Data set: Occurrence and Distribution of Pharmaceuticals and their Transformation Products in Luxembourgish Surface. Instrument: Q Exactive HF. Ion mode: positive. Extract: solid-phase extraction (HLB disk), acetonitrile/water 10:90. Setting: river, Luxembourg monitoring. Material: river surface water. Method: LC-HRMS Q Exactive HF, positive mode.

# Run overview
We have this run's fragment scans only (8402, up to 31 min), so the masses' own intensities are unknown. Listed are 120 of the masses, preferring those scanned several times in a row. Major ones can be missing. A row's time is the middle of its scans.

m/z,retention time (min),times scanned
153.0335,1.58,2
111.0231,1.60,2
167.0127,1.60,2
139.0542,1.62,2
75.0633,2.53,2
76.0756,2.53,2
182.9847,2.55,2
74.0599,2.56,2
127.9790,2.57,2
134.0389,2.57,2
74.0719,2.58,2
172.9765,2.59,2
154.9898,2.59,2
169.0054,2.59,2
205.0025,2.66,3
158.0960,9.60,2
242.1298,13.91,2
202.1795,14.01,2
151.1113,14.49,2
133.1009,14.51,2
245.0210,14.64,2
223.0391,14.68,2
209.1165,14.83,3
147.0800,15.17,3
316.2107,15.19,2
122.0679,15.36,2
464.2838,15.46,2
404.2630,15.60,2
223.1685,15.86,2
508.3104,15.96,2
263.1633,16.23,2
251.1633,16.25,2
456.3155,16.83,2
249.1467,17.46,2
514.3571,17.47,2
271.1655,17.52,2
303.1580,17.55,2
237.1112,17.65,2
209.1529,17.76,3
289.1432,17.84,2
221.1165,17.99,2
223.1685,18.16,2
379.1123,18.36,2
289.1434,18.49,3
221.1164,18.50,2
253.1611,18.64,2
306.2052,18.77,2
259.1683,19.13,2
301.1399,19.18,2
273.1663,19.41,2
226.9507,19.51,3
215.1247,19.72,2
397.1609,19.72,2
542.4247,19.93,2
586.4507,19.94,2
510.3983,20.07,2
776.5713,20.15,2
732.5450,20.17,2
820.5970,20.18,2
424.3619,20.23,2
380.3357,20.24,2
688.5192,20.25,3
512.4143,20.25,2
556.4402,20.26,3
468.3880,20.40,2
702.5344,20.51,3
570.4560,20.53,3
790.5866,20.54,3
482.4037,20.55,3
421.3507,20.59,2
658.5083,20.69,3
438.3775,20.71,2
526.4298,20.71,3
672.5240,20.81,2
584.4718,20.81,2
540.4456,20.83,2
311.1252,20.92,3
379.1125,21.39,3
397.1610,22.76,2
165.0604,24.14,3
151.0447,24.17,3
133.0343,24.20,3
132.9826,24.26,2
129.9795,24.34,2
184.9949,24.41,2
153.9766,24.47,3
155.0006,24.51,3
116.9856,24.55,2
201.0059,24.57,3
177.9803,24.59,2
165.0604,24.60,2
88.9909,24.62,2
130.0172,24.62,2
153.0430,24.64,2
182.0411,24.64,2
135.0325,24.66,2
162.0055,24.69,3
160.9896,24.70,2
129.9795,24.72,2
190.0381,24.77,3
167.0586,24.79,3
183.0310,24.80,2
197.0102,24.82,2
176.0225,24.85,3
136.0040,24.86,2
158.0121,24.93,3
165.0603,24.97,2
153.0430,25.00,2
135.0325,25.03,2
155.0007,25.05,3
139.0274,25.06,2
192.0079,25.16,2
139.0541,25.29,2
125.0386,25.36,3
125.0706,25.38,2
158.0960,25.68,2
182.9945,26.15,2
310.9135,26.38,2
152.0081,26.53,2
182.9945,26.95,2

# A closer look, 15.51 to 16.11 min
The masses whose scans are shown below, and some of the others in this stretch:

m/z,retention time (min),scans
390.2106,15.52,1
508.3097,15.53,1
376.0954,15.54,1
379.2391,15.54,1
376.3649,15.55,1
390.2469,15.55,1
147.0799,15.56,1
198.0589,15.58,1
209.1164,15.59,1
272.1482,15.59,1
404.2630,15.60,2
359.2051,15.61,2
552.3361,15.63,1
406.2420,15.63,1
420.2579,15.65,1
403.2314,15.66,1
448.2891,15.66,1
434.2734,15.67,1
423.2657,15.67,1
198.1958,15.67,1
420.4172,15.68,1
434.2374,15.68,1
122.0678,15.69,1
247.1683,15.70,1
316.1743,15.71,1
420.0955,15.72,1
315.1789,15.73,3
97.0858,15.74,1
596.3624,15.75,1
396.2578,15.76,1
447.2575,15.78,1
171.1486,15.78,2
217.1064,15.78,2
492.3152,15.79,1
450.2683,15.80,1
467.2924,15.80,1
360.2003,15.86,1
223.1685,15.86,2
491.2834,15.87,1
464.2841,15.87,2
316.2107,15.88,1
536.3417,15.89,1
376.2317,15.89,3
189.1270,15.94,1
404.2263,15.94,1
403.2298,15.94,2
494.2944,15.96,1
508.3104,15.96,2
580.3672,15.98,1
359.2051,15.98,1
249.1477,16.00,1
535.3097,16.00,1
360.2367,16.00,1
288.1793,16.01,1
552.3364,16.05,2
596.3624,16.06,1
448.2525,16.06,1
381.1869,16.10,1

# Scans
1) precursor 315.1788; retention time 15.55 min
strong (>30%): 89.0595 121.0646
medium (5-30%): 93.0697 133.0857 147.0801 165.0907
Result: Tentatively 2-[2-[2-[2-(2-phenoxyethoxy)ethoxy]ethoxy]ethoxy]ethanol, OCCOCCOCCOCCOCCOc1ccccc1 or a related isomer (C16H26O6, [M+H]+). (p = 0.53). Likely class: Phenol ethers.
Fragment ions: m/z 165.0907 C10H13O2+; m/z 147.0801 C10H11O+; m/z 133.0857 C6H13O3+; m/z 121.0646 C8H9O+; m/z 93.0697 C7H9+; m/z 89.0595 C4H9O2+
Possible structures for C16H26O6 [M+H]+ (probability): 0.42 2-[2-[2-[2-(2-phenoxyethoxy)ethoxy]ethoxy]ethoxy]ethanol, OCCOCCOCCOCCOCCOc1ccccc1; 0.58 not listed

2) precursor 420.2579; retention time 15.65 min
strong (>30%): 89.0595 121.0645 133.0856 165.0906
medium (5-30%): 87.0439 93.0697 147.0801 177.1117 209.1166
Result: Likely OCCOCCOCCOCCOCCOCCOCCOc1ccccc1 (C20H34O8, [M+NH4]+). (p = 0.78). Likely class: Phenol ethers.
Fragment ions: m/z 209.1166 C12H17O3+; m/z 177.1117 C8H17O4+; m/z 165.0906 C10H13O2+; m/z 147.0801 C10H11O+; m/z 133.0856 C6H13O3+; m/z 121.0645 C8H9O+; m/z 93.0697 C7H9+; m/z 89.0595 C4H9O2+; m/z 87.0439 C4H7O2+
Possible structures for C20H34O8 [M+NH4]+ (probability): 0.78 OCCOCCOCCOCCOCCOCCOCCOc1ccccc1; 0.22 not listed

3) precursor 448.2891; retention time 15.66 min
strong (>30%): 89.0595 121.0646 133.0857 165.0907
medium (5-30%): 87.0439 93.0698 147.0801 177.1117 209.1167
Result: Candidate ion formulas, none certain: C22H42NO8+ 0.73. The first would be C22H38O8 as [M+NH4]+. Under C22H42NO8+: fragments: 209.1167 C12H17O3+, 177.1117 C8H17O4+, 165.0907 C10H13O2+, 147.0801 C10H11O+, 133.0857 C6H13O3+, 121.0646 C8H9O+, 93.0698 C7H9+, 89.0595 C4H9O2+, 87.0439 C4H7O2+.

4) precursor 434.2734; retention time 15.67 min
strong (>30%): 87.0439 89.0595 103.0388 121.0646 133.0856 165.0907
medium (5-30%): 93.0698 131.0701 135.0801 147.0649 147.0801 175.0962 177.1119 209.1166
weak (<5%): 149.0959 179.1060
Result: Candidate ion formulas, none certain: C21H40NO8+ 0.73. The first would be C21H36O8 as [M+NH4]+. Under C21H40NO8+: fragment formulas: 209.1166 C12H17O3+, 179.1060 C11H15O2+, 177.1119 C8H17O4+, 175.0962 C8H15O4+, 165.0907 C10H13O2+, 149.0959 C10H13O+, 147.0801 C10H11O+, 147.0649 C6H11O4+, 135.0801 C9H11O+, 133.0856 C6H13O3+, 131.0701 C6H11O3+, 121.0646 C8H9O+, 103.0388 C4H7O3+, 93.0698 C7H9+, 89.0595 C4H9O2+, 87.0439 C4H7O2+.

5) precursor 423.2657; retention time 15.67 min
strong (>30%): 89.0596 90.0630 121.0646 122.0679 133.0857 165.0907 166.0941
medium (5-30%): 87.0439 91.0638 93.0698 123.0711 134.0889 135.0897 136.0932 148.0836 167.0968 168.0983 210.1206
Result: Low-mass fragments fit 133.0857 C6H13O3+, 121.0646 C8H9O+, 93.0698 C7H9+, 89.0596 C4H9O2+, 87.0439 C4H7O2+. Often a marker: 133.0857 (polyethylene glycol unit), 89.0596 (polyethylene glycol unit); isomers are possible.

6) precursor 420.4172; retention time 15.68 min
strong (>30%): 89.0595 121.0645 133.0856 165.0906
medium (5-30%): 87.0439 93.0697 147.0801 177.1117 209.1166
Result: Low-mass fragments fit 133.0856 C6H13O3+, 121.0645 C8H9O+, 93.0697 C7H9+, 89.0595 C4H9O2+, 87.0439 C4H7O2+. Often a marker: 133.0856 (polyethylene glycol unit), 89.0595 (polyethylene glycol unit); isomers are possible.

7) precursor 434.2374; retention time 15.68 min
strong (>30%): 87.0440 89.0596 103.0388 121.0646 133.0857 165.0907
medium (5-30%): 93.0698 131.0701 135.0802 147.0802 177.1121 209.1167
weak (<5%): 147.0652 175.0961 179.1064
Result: [M+NH4]+ of C20H32O9; best candidate, uncertain: O=C(O)COCCOCCOCCOCCOCCOCCOc1ccccc1. (p = 0.52).
Fragment ions: m/z 209.1167 C12H17O3+; m/z 179.1064 C11H15O2+; m/z 177.1121 C8H17O4+; m/z 175.0961 C8H15O4+; m/z 165.0907 C10H13O2+; m/z 147.0802 C10H11O+; m/z 147.0652 C6H11O4+; m/z 135.0802 C9H11O+; m/z 133.0857 C6H13O3+; m/z 131.0701 C6H11O3+; m/z 121.0646 C8H9O+; m/z 103.0388 C4H7O3+; m/z 93.0698 C7H9+; m/z 89.0596 C4H9O2+; m/z 87.0440 C4H7O2+
Possible structures for C20H32O9 [M+NH4]+ (probability): 0.52 O=C(O)COCCOCCOCCOCCOCCOCCOc1ccccc1; 0.48 not listed

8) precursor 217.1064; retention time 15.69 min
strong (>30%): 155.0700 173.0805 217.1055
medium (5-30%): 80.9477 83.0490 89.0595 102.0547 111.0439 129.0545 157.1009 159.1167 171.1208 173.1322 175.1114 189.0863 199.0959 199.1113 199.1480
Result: Tentative composition C10H17O5+. This scan alone may not settle the call. (p = 0.81).
Fragment ions: m/z 217.1055 C10H17O5+ precursor; m/z 199.0959 C10H15O4+ (loss of H2O); m/z 173.0805 C8H13O4+ (loss of C2H4O); m/z 155.0700 C8H11O3+ (loss of C2H6O2); m/z 129.0545 C6H9O3+ (loss of C4H8O2); m/z 111.0439 C6H7O2+; m/z 89.0595 C4H9O2+; m/z 83.0490 C5H7O+

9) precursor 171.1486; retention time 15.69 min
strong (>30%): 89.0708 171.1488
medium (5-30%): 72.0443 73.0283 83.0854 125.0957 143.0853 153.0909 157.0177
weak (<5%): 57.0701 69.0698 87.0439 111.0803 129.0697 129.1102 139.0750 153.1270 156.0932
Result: Tentatively 3-Cyclohexyl-1,1-dimethylurea, CN(C)C(=O)NC1CCCCC1 or a related isomer (C9H18N2O, [M+H]+). (p = 0.55).
Fragment ions: m/z 171.1488 C9H19N2O+ precursor; m/z 125.0957 C8H13O+ (loss of CH6N2); m/z 111.0803 C7H11O+ (loss of C2H8N2); m/z 89.0708 C3H9N2O+ (loss of C6H10); m/z 83.0854 C6H11+ (loss of C3H8N2O); m/z 72.0443 C3H6NO+ (loss of C6H13N); m/z 69.0698 C5H9+; m/z 57.0701 C4H9+
Possible structures for C9H18N2O [M+H]+ (probability): 0.28 3-Cyclohexyl-1,1-dimethylurea, CN(C)C(=O)NC1CCCCC1; 0.72 not listed

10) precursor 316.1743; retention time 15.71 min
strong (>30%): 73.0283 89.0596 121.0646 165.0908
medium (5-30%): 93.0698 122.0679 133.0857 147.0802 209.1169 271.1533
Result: Tentative composition C15H26NO6+. (p = 0.86).
Fragment ions: m/z 271.1533 C14H23O5+ (loss of CH3NO); m/z 209.1169 C12H17O3+; m/z 165.0908 C10H13O2+; m/z 147.0802 C10H11O+; m/z 133.0857 C6H13O3+; m/z 121.0646 C8H9O+; m/z 93.0698 C7H9+; m/z 89.0596 C4H9O2+; m/z 73.0283 C3H5O2+

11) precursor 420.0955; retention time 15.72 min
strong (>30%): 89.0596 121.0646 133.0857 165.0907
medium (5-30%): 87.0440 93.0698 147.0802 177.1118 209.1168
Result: The ion is best explained as C16H22NO10S+.
Fragment ions: m/z 209.1168 C12H17O3+; m/z 177.1118 C8H17O4+; m/z 165.0907 C10H13O2+; m/z 147.0802 C10H11O+; m/z 133.0857 C6H13O3+; m/z 121.0646 C8H9O+; m/z 93.0698 C7H9+; m/z 89.0596 C4H9O2+; m/z 87.0440 C4H7O2+

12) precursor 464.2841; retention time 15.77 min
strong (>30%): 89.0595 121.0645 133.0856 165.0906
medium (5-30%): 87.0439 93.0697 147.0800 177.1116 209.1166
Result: [M+NH4]+ of C22H38O9; best candidate, uncertain: OCCOCCOCCOCCOCCOCCOCCOCCOc1ccccc1. (p = 0.68). Likely class: Phenol ethers.
Fragment ions: m/z 209.1166 C12H17O3+; m/z 177.1116 C8H17O4+; m/z 165.0906 C10H13O2+; m/z 147.0800 C10H11O+; m/z 133.0856 C6H13O3+; m/z 121.0645 C8H9O+; m/z 93.0697 C7H9+; m/z 89.0595 C4H9O2+; m/z 87.0439 C4H7O2+
Possible structures for C22H38O9 [M+NH4]+ (probability): 0.68 OCCOCCOCCOCCOCCOCCOCCOCCOc1ccccc1; 0.32 not listed

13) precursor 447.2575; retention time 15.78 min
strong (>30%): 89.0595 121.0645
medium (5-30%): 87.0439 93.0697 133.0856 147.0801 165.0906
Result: [M+H]+ of C22H38O9; best candidate, uncertain: OCCOCCOCCOCCOCCOCCOCCOCCOc1ccccc1. (p = 0.63). Likely class: Phenol ethers.
Fragment ions: m/z 165.0906 C10H13O2+; m/z 147.0801 C10H11O+; m/z 133.0856 C6H13O3+; m/z 121.0645 C8H9O+; m/z 93.0697 C7H9+; m/z 89.0595 C4H9O2+; m/z 87.0439 C4H7O2+
Possible structures for C22H38O9 [M+H]+ (probability): 0.63 OCCOCCOCCOCCOCCOCCOCCOCCOc1ccccc1; 0.37 not listed

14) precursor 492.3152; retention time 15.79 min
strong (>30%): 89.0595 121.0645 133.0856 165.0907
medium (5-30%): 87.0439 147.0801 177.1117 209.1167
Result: C24H46NO9+; most likely C24H42O9 as [M+NH4]+. No structure assigned. (p = 0.94). Likely class: Phenol ethers.
Fragment ions: m/z 209.1167 C12H17O3+; m/z 177.1117 C8H17O4+; m/z 165.0907 C10H13O2+; m/z 147.0801 C10H11O+; m/z 133.0856 C6H13O3+; m/z 121.0645 C8H9O+; m/z 89.0595 C4H9O2+; m/z 87.0439 C4H7O2+

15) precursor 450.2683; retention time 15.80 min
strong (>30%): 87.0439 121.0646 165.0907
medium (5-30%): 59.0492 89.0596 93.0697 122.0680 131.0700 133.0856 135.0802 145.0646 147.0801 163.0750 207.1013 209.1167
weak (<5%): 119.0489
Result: Candidate ion formulas, none certain: C21H40NO9+ 0.74. The first would be C21H36O9 as [M+NH4]+. Under C21H40NO9+: fragment formulas: 209.1167 C12H17O3+, 207.1013 C12H15O3+, 165.0907 C10H13O2+, 163.0750 C10H11O2+, 147.0801 C10H11O+, 145.0646 C10H9O+, 135.0802 C9H11O+, 133.0856 C6H13O3+, 131.0700 C6H11O3+, 121.0646 C8H9O+, 119.0489 C8H7O+, 93.0697 C7H9+, 89.0596 C4H9O2+, 87.0439 C4H7O2+, 59.0492 C3H7O+.

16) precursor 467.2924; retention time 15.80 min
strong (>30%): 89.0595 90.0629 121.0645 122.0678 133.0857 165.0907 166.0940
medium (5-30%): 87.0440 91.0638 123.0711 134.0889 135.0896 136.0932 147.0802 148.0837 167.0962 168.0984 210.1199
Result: Low-mass fragments fit 133.0857 C6H13O3+, 121.0645 C8H9O+, 89.0595 C4H9O2+, 87.0440 C4H7O2+. Often a marker: 133.0857 (polyethylene glycol unit), 89.0595 (polyethylene glycol unit); isomers are possible.

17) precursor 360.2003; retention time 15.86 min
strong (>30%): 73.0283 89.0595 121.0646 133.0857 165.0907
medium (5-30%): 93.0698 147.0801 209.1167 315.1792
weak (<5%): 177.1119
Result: Candidate ion formulas, none certain: C17H30NO7+ 0.80. Under C17H30NO7+: peaks explained: 315.1792 C16H27O6+, 209.1167 C12H17O3+, 177.1119 C8H17O4+, 165.0907 C10H13O2+, 147.0801 C10H11O+, 133.0857 C6H13O3+, 121.0646 C8H9O+, 93.0698 C7H9+, 89.0595 C4H9O2+, 73.0283 C3H5O2+.

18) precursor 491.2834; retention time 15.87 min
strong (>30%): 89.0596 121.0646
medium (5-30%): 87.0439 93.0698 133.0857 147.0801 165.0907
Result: Likely OCCOCCOCCOCCOCCOCCOCCOCCOCCOc1ccccc1 (C24H42O10, [M+H]+). (p = 0.74).
Fragment ions: m/z 165.0907 C10H13O2+; m/z 147.0801 C10H11O+; m/z 133.0857 C6H13O3+; m/z 121.0646 C8H9O+; m/z 93.0698 C7H9+; m/z 89.0596 C4H9O2+; m/z 87.0439 C4H7O2+
Possible structures for C24H42O10 [M+H]+ (probability): 0.74 OCCOCCOCCOCCOCCOCCOCCOCCOCCOc1ccccc1; 0.26 not listed

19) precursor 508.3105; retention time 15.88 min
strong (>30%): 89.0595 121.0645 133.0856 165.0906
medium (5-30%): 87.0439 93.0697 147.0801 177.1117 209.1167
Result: Likely OCCOCCOCCOCCOCCOCCOCCOCCOCCOc1ccccc1 (C24H42O10, [M+NH4]+). (p = 0.76). Likely class: Phenol ethers.
Fragment ions: m/z 209.1167 C12H17O3+; m/z 177.1117 C8H17O4+; m/z 165.0906 C10H13O2+; m/z 147.0801 C10H11O+; m/z 133.0856 C6H13O3+; m/z 121.0645 C8H9O+; m/z 93.0697 C7H9+; m/z 89.0595 C4H9O2+; m/z 87.0439 C4H7O2+
Possible structures for C24H42O10 [M+NH4]+ (probability): 0.76 OCCOCCOCCOCCOCCOCCOCCOCCOCCOc1ccccc1; 0.24 not listed

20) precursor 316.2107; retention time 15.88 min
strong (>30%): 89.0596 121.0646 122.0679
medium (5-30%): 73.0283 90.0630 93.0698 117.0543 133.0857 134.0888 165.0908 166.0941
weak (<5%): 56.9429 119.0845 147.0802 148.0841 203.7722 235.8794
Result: C16H30NO5+; most likely C16H26O5 as [M+NH4]+. No structure assigned. (p = 0.95). Likely class: Phenol ethers.
Fragment ions: m/z 165.0908 C10H13O2+; m/z 147.0802 C10H11O+; m/z 133.0857 C6H13O3+; m/z 121.0646 C8H9O+; m/z 119.0845 C9H11+; m/z 117.0543 C5H9O3+; m/z 93.0698 C7H9+; m/z 89.0596 C4H9O2+; m/z 73.0283 C3H5O2+
Possible structures for C16H26O5 [M+NH4]+ (probability): 0.11 2-[2-[2-(2-ethoxyethoxy)ethoxy]ethoxy]ethoxybenzene, CCOCCOCCOCCOCCOc1ccccc1; 0.89 not listed

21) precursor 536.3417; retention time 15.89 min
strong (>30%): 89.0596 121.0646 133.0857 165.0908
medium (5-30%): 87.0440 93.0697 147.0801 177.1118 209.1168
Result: Candidate ion formulas, none certain: C26H50NO10+ 0.74. The first would be C26H46O10 as [M+NH4]+. Under C26H50NO10+: assigned ions: 209.1168 C12H17O3+, 177.1118 C8H17O4+, 165.0908 C10H13O2+, 147.0801 C10H11O+, 133.0857 C6H13O3+, 121.0646 C8H9O+, 93.0697 C7H9+, 89.0596 C4H9O2+, 87.0440 C4H7O2+.

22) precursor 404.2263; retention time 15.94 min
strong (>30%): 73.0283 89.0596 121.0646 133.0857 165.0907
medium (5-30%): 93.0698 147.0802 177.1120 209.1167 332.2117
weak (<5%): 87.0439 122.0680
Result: Low-mass fragments fit 133.0857 C6H13O3+, 121.0646 C8H9O+, 93.0698 C7H9+, 89.0596 C4H9O2+, 73.0283 C3H5O2+. Often a marker: 133.0857 (polyethylene glycol unit), 89.0596 (polyethylene glycol unit); isomers are possible. Candidate ion formulas, none certain: C19H34NO8+ 0.41.

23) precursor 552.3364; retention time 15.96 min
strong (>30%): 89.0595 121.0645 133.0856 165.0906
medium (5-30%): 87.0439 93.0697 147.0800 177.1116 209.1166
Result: Likely OCCOCCOCCOCCOCCOCCOCCOCCOCCOCCOc1ccccc1 (C26H46O11, [M+NH4]+). (p = 0.74). Likely class: Phenol ethers.
Fragment ions: m/z 209.1166 C12H17O3+; m/z 177.1116 C8H17O4+; m/z 165.0906 C10H13O2+; m/z 147.0800 C10H11O+; m/z 133.0856 C6H13O3+; m/z 121.0645 C8H9O+; m/z 93.0697 C7H9+; m/z 89.0595 C4H9O2+; m/z 87.0439 C4H7O2+
Possible structures for C26H46O11 [M+NH4]+ (probability): 0.74 OCCOCCOCCOCCOCCOCCOCCOCCOCCOCCOc1ccccc1; 0.26 not listed

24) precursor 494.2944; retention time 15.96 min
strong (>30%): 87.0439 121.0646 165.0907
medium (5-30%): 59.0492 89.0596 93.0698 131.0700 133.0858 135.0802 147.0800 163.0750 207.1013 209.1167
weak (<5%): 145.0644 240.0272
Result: Tentative composition C21H45NNaO10+. This ion alone may not settle the call. (p = 0.53).
Fragment ions: m/z 209.1167 C12H17O3+; m/z 207.1013 C12H15O3+; m/z 165.0907 C10H13O2+; m/z 163.0750 C10H11O2+; m/z 147.0800 C10H11O+; m/z 145.0644 C10H9O+; m/z 135.0802 C9H11O+; m/z 133.0858 C6H13O3+; m/z 131.0700 C6H11O3+; m/z 121.0646 C8H9O+; m/z 93.0698 C7H9+; m/z 89.0596 C4H9O2+; m/z 87.0439 C4H7O2+; m/z 59.0492 C3H7O+

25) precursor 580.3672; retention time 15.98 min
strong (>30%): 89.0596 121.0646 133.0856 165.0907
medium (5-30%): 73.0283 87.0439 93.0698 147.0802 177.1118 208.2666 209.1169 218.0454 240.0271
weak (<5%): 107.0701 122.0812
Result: C28H54NO11+; most likely C28H50O11 as [M+NH4]+. No structure assigned. (p = 0.92). Likely class: Phenol ethers.
Fragment ions: m/z 218.0454 C11H8NO4+; m/z 209.1169 C12H17O3+; m/z 177.1118 C8H17O4+; m/z 165.0907 C10H13O2+; m/z 147.0802 C10H11O+; m/z 133.0856 C6H13O3+; m/z 121.0646 C8H9O+; m/z 107.0701 C4H11O3+; m/z 93.0698 C7H9+; m/z 89.0596 C4H9O2+; m/z 87.0439 C4H7O2+; m/z 73.0283 C3H5O2+
Possible structures for C28H50O11 [M+NH4]+ (probability): 0.14 CCOCCOCCOCCOCCOCCOCCOCCOCCOCCOCCOc1ccccc1; 0.86 not listed

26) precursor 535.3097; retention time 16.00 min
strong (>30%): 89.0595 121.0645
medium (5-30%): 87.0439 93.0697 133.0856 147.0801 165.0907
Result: Elutes with scan 23, and the two masses fit one molecule, C26H46O11, as [M+NH4]+ there and [M+H]+ here. Likely OCCOCCOCCOCCOCCOCCOCCOCCOCCOCCOc1ccccc1 (C26H46O11, [M+H]+). (p = 0.72). Likely class: Phenol ethers.
Fragment ions: m/z 165.0907 C10H13O2+; m/z 147.0801 C10H11O+; m/z 133.0856 C6H13O3+; m/z 121.0645 C8H9O+; m/z 93.0697 C7H9+; m/z 89.0595 C4H9O2+; m/z 87.0439 C4H7O2+
Possible structures for C26H46O11 [M+H]+ (probability): 0.72 OCCOCCOCCOCCOCCOCCOCCOCCOCCOCCOc1ccccc1; 0.28 not listed

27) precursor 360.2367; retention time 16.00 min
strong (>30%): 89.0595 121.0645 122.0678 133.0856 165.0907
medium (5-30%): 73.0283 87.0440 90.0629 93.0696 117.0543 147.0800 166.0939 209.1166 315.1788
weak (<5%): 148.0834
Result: Tentatively CCOCCOCCOCCOCCOCCOc1ccccc1 or a related isomer (C18H30O6, [M+NH4]+). (p = 0.51).
Fragment ions: m/z 315.1788 C16H27O6+ (loss of C2H7N); m/z 165.0907 C10H13O2+; m/z 147.0800 C10H11O+; m/z 133.0856 C6H13O3+; m/z 121.0645 C8H9O+; m/z 117.0543 C5H9O3+; m/z 93.0696 C7H9+; m/z 89.0595 C4H9O2+; m/z 87.0440 C4H7O2+; m/z 73.0283 C3H5O2+
Possible structures for C18H30O6 [M+NH4]+ (probability): 0.23 CCOCCOCCOCCOCCOCCOc1ccccc1; 0.05 CCc1ccccc1OCCOCCOCCOCCOCCO; 0.72 not listed

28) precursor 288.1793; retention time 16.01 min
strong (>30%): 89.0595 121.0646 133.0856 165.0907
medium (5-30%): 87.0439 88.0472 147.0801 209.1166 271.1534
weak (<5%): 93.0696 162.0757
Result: Likely 2-[2-[2-(2-phenoxyethoxy)ethoxy]ethoxy]ethanol, OCCOCCOCCOCCOc1ccccc1 (C14H22O5, [M+NH4]+). (p = 0.74). Likely class: Phenol ethers.
Fragment ions: m/z 271.1534 C14H23O5+ (loss of NH3); m/z 209.1166 C12H17O3+; m/z 162.0757 C6H12NO4+; m/z 147.0801 C10H11O+; m/z 133.0856 C6H13O3+; m/z 121.0646 C8H9O+; m/z 93.0696 C7H9+; m/z 89.0595 C4H9O2+; m/z 87.0439 C4H7O2+
Possible structures for C14H22O5 [M+NH4]+ (probability): 0.74 2-[2-[2-(2-phenoxyethoxy)ethoxy]ethoxy]ethanol, OCCOCCOCCOCCOc1ccccc1; 0.26 not listed

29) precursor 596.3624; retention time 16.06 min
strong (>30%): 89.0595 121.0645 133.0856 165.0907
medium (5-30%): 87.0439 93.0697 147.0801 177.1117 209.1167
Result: Likely OCCOCCOCCOCCOCCOCCOCCOCCOCCOCCOCCOc1ccccc1 (C28H50O12, [M+NH4]+). (p = 0.77). Likely class: Phenol ethers.
Fragment ions: m/z 209.1167 C12H17O3+; m/z 177.1117 C8H17O4+; m/z 165.0907 C10H13O2+; m/z 147.0801 C10H11O+; m/z 133.0856 C6H13O3+; m/z 121.0645 C8H9O+; m/z 93.0697 C7H9+; m/z 89.0595 C4H9O2+; m/z 87.0439 C4H7O2+
Possible structures for C28H50O12 [M+NH4]+ (probability): 0.77 OCCOCCOCCOCCOCCOCCOCCOCCOCCOCCOCCOc1ccccc1; 0.23 not listed

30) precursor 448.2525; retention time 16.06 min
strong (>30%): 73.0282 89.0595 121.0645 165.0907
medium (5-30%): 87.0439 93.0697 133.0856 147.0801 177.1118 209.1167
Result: Tentative composition C21H38NO9+. (p = 0.69).
Fragment ions: m/z 209.1167 C12H17O3+; m/z 177.1118 C8H17O4+; m/z 165.0907 C10H13O2+; m/z 147.0801 C10H11O+; m/z 133.0856 C6H13O3+; m/z 121.0645 C8H9O+; m/z 93.0697 C7H9+; m/z 89.0595 C4H9O2+; m/z 87.0439 C4H7O2+; m/z 73.0282 C3H5O2+

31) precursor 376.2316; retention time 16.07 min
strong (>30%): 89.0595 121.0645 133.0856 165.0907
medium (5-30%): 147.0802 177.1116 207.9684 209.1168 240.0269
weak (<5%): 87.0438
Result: [M+NH4]+ of C18H30O7; best candidate, uncertain: OCCOCCOCCOCCOCCOCCOc1ccccc1. (p = 0.65). Likely class: Phenol ethers.
Fragment ions: m/z 177.1116 C8H17O4+; m/z 165.0907 C10H13O2+; m/z 147.0802 C10H11O+; m/z 133.0856 C6H13O3+; m/z 121.0645 C8H9O+; m/z 89.0595 C4H9O2+; m/z 87.0438 C4H7O2+
Possible structures for C18H30O7 [M+NH4]+ (probability): 0.65 OCCOCCOCCOCCOCCOCCOc1ccccc1; 0.35 not listed

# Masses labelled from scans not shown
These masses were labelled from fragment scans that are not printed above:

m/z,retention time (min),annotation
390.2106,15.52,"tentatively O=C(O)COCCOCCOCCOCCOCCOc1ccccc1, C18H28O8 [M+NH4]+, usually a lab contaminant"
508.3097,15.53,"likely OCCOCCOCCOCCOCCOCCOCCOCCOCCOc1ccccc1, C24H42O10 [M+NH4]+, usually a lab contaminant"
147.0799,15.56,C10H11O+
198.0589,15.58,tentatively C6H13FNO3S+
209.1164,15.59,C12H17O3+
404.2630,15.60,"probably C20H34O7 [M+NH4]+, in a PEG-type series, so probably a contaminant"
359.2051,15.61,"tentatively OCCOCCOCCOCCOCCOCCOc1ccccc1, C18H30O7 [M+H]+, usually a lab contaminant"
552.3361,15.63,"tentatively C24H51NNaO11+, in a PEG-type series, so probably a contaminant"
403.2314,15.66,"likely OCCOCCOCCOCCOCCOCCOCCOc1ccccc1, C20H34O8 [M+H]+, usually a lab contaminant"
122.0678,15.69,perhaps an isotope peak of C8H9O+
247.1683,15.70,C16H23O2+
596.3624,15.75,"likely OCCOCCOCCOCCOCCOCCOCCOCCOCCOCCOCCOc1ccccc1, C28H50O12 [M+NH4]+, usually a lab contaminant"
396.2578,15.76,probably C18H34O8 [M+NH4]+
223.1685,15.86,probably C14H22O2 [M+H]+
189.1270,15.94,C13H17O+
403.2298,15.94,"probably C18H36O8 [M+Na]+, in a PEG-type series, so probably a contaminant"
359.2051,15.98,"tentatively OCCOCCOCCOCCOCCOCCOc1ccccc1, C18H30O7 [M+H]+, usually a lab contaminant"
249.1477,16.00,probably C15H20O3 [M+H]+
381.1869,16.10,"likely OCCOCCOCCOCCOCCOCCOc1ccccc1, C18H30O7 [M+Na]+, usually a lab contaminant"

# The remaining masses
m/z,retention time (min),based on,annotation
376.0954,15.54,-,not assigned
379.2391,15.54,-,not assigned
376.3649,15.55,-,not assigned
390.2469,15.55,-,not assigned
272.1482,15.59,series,"likely a PEG-type polymer or detergent, in a series 44.026 Da apart in neutral mass"
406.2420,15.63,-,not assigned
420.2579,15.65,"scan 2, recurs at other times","likely OCCOCCOCCOCCOCCOCCOCCOc1ccccc1, C20H34O8 [M+NH4]+, usually a lab contaminant (perhaps background, or a peak's tail)"
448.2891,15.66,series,"likely a PEG-type polymer or detergent, in a series 44.026 Da apart in neutral mass"
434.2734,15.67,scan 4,not assigned
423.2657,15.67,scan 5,not assigned
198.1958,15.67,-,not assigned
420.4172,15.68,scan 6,not assigned
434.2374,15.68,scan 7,"tentatively O=C(O)COCCOCCOCCOCCOCCOCCOc1ccccc1, C20H32O9 [M+NH4]+, usually a lab contaminant"
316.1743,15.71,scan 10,"tentatively C15H26NO6+, in a PEG-type series, so probably a contaminant"
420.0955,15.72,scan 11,C16H22NO10S+
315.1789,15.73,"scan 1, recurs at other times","tentatively 2-[2-[2-[2-(2-phenoxyethoxy)ethoxy]ethoxy]ethoxy]ethanol or an isomer, C16H26O6 [M+H]+, usually a lab contaminant (perhaps background, or a peak's tail)"
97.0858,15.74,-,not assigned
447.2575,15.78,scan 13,"tentatively OCCOCCOCCOCCOCCOCCOCCOCCOc1ccccc1, C22H38O9 [M+H]+, usually a lab contaminant"
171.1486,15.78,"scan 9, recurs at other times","tentatively 3-Cyclohexyl-1,1-dimethylurea or an isomer, C9H18N2O [M+H]+ (perhaps background, or a peak's tail)"
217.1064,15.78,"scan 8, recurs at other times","tentatively C10H17O5+ (perhaps background, or a peak's tail)"
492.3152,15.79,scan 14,"probably C24H42O9 [M+NH4]+, in a PEG-type series, so probably a contaminant"
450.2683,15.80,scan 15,not assigned
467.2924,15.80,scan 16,not assigned
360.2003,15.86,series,"likely a PEG-type polymer or detergent, in a series 44.026 Da apart in neutral mass"
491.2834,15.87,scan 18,"likely OCCOCCOCCOCCOCCOCCOCCOCCOCCOc1ccccc1, C24H42O10 [M+H]+, usually a lab contaminant"
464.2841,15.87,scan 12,"tentatively OCCOCCOCCOCCOCCOCCOCCOCCOc1ccccc1, C22H38O9 [M+NH4]+, usually a lab contaminant"
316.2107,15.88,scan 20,"probably C16H26O5 [M+NH4]+, in a PEG-type series, so probably a contaminant"
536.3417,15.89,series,"likely a PEG-type polymer or detergent, in a series 44.026 Da apart in neutral mass"
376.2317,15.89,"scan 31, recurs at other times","tentatively OCCOCCOCCOCCOCCOCCOc1ccccc1, C18H30O7 [M+NH4]+, usually a lab contaminant (perhaps background, or a peak's tail)"
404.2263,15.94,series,"likely a PEG-type polymer or detergent, in a series 44.026 Da apart in neutral mass"
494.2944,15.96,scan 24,tentatively C21H45NNaO10+
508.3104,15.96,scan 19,"likely OCCOCCOCCOCCOCCOCCOCCOCCOCCOc1ccccc1, C24H42O10 [M+NH4]+, usually a lab contaminant"
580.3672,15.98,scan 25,"probably C28H50O11 [M+NH4]+, in a PEG-type series, so probably a contaminant"
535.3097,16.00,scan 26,"likely OCCOCCOCCOCCOCCOCCOCCOCCOCCOCCOc1ccccc1, C26H46O11 [M+H]+, usually a lab contaminant"
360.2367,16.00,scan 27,"tentatively CCOCCOCCOCCOCCOCCOc1ccccc1 or an isomer, C18H30O6 [M+NH4]+, usually a lab contaminant"
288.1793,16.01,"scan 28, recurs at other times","likely 2-[2-[2-(2-phenoxyethoxy)ethoxy]ethoxy]ethanol, C14H22O5 [M+NH4]+, usually a lab contaminant (perhaps background, or a peak's tail)"
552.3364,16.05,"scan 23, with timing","probably [M+NH4]+ of the molecule that gives 535.3097 (likely OCCOCCOCCOCCOCCOCCOCCOCCOCCOCCOc1ccccc1), usually a lab contaminant"
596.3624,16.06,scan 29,"likely OCCOCCOCCOCCOCCOCCOCCOCCOCCOCCOCCOc1ccccc1, C28H50O12 [M+NH4]+, usually a lab contaminant"
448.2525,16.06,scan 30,"tentatively C21H38NO9+, in a PEG-type series, so probably a contaminant"

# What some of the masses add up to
- At 16.00 min, 2 masses probably come from one molecule, likely OCCOCCOCCOCCOCCOCCOCCOCCOCCOCCOc1ccccc1 (C26H46O11), usually a lab contaminant: 535.3097 [M+H]+ and 552.3364 [M+NH4]+.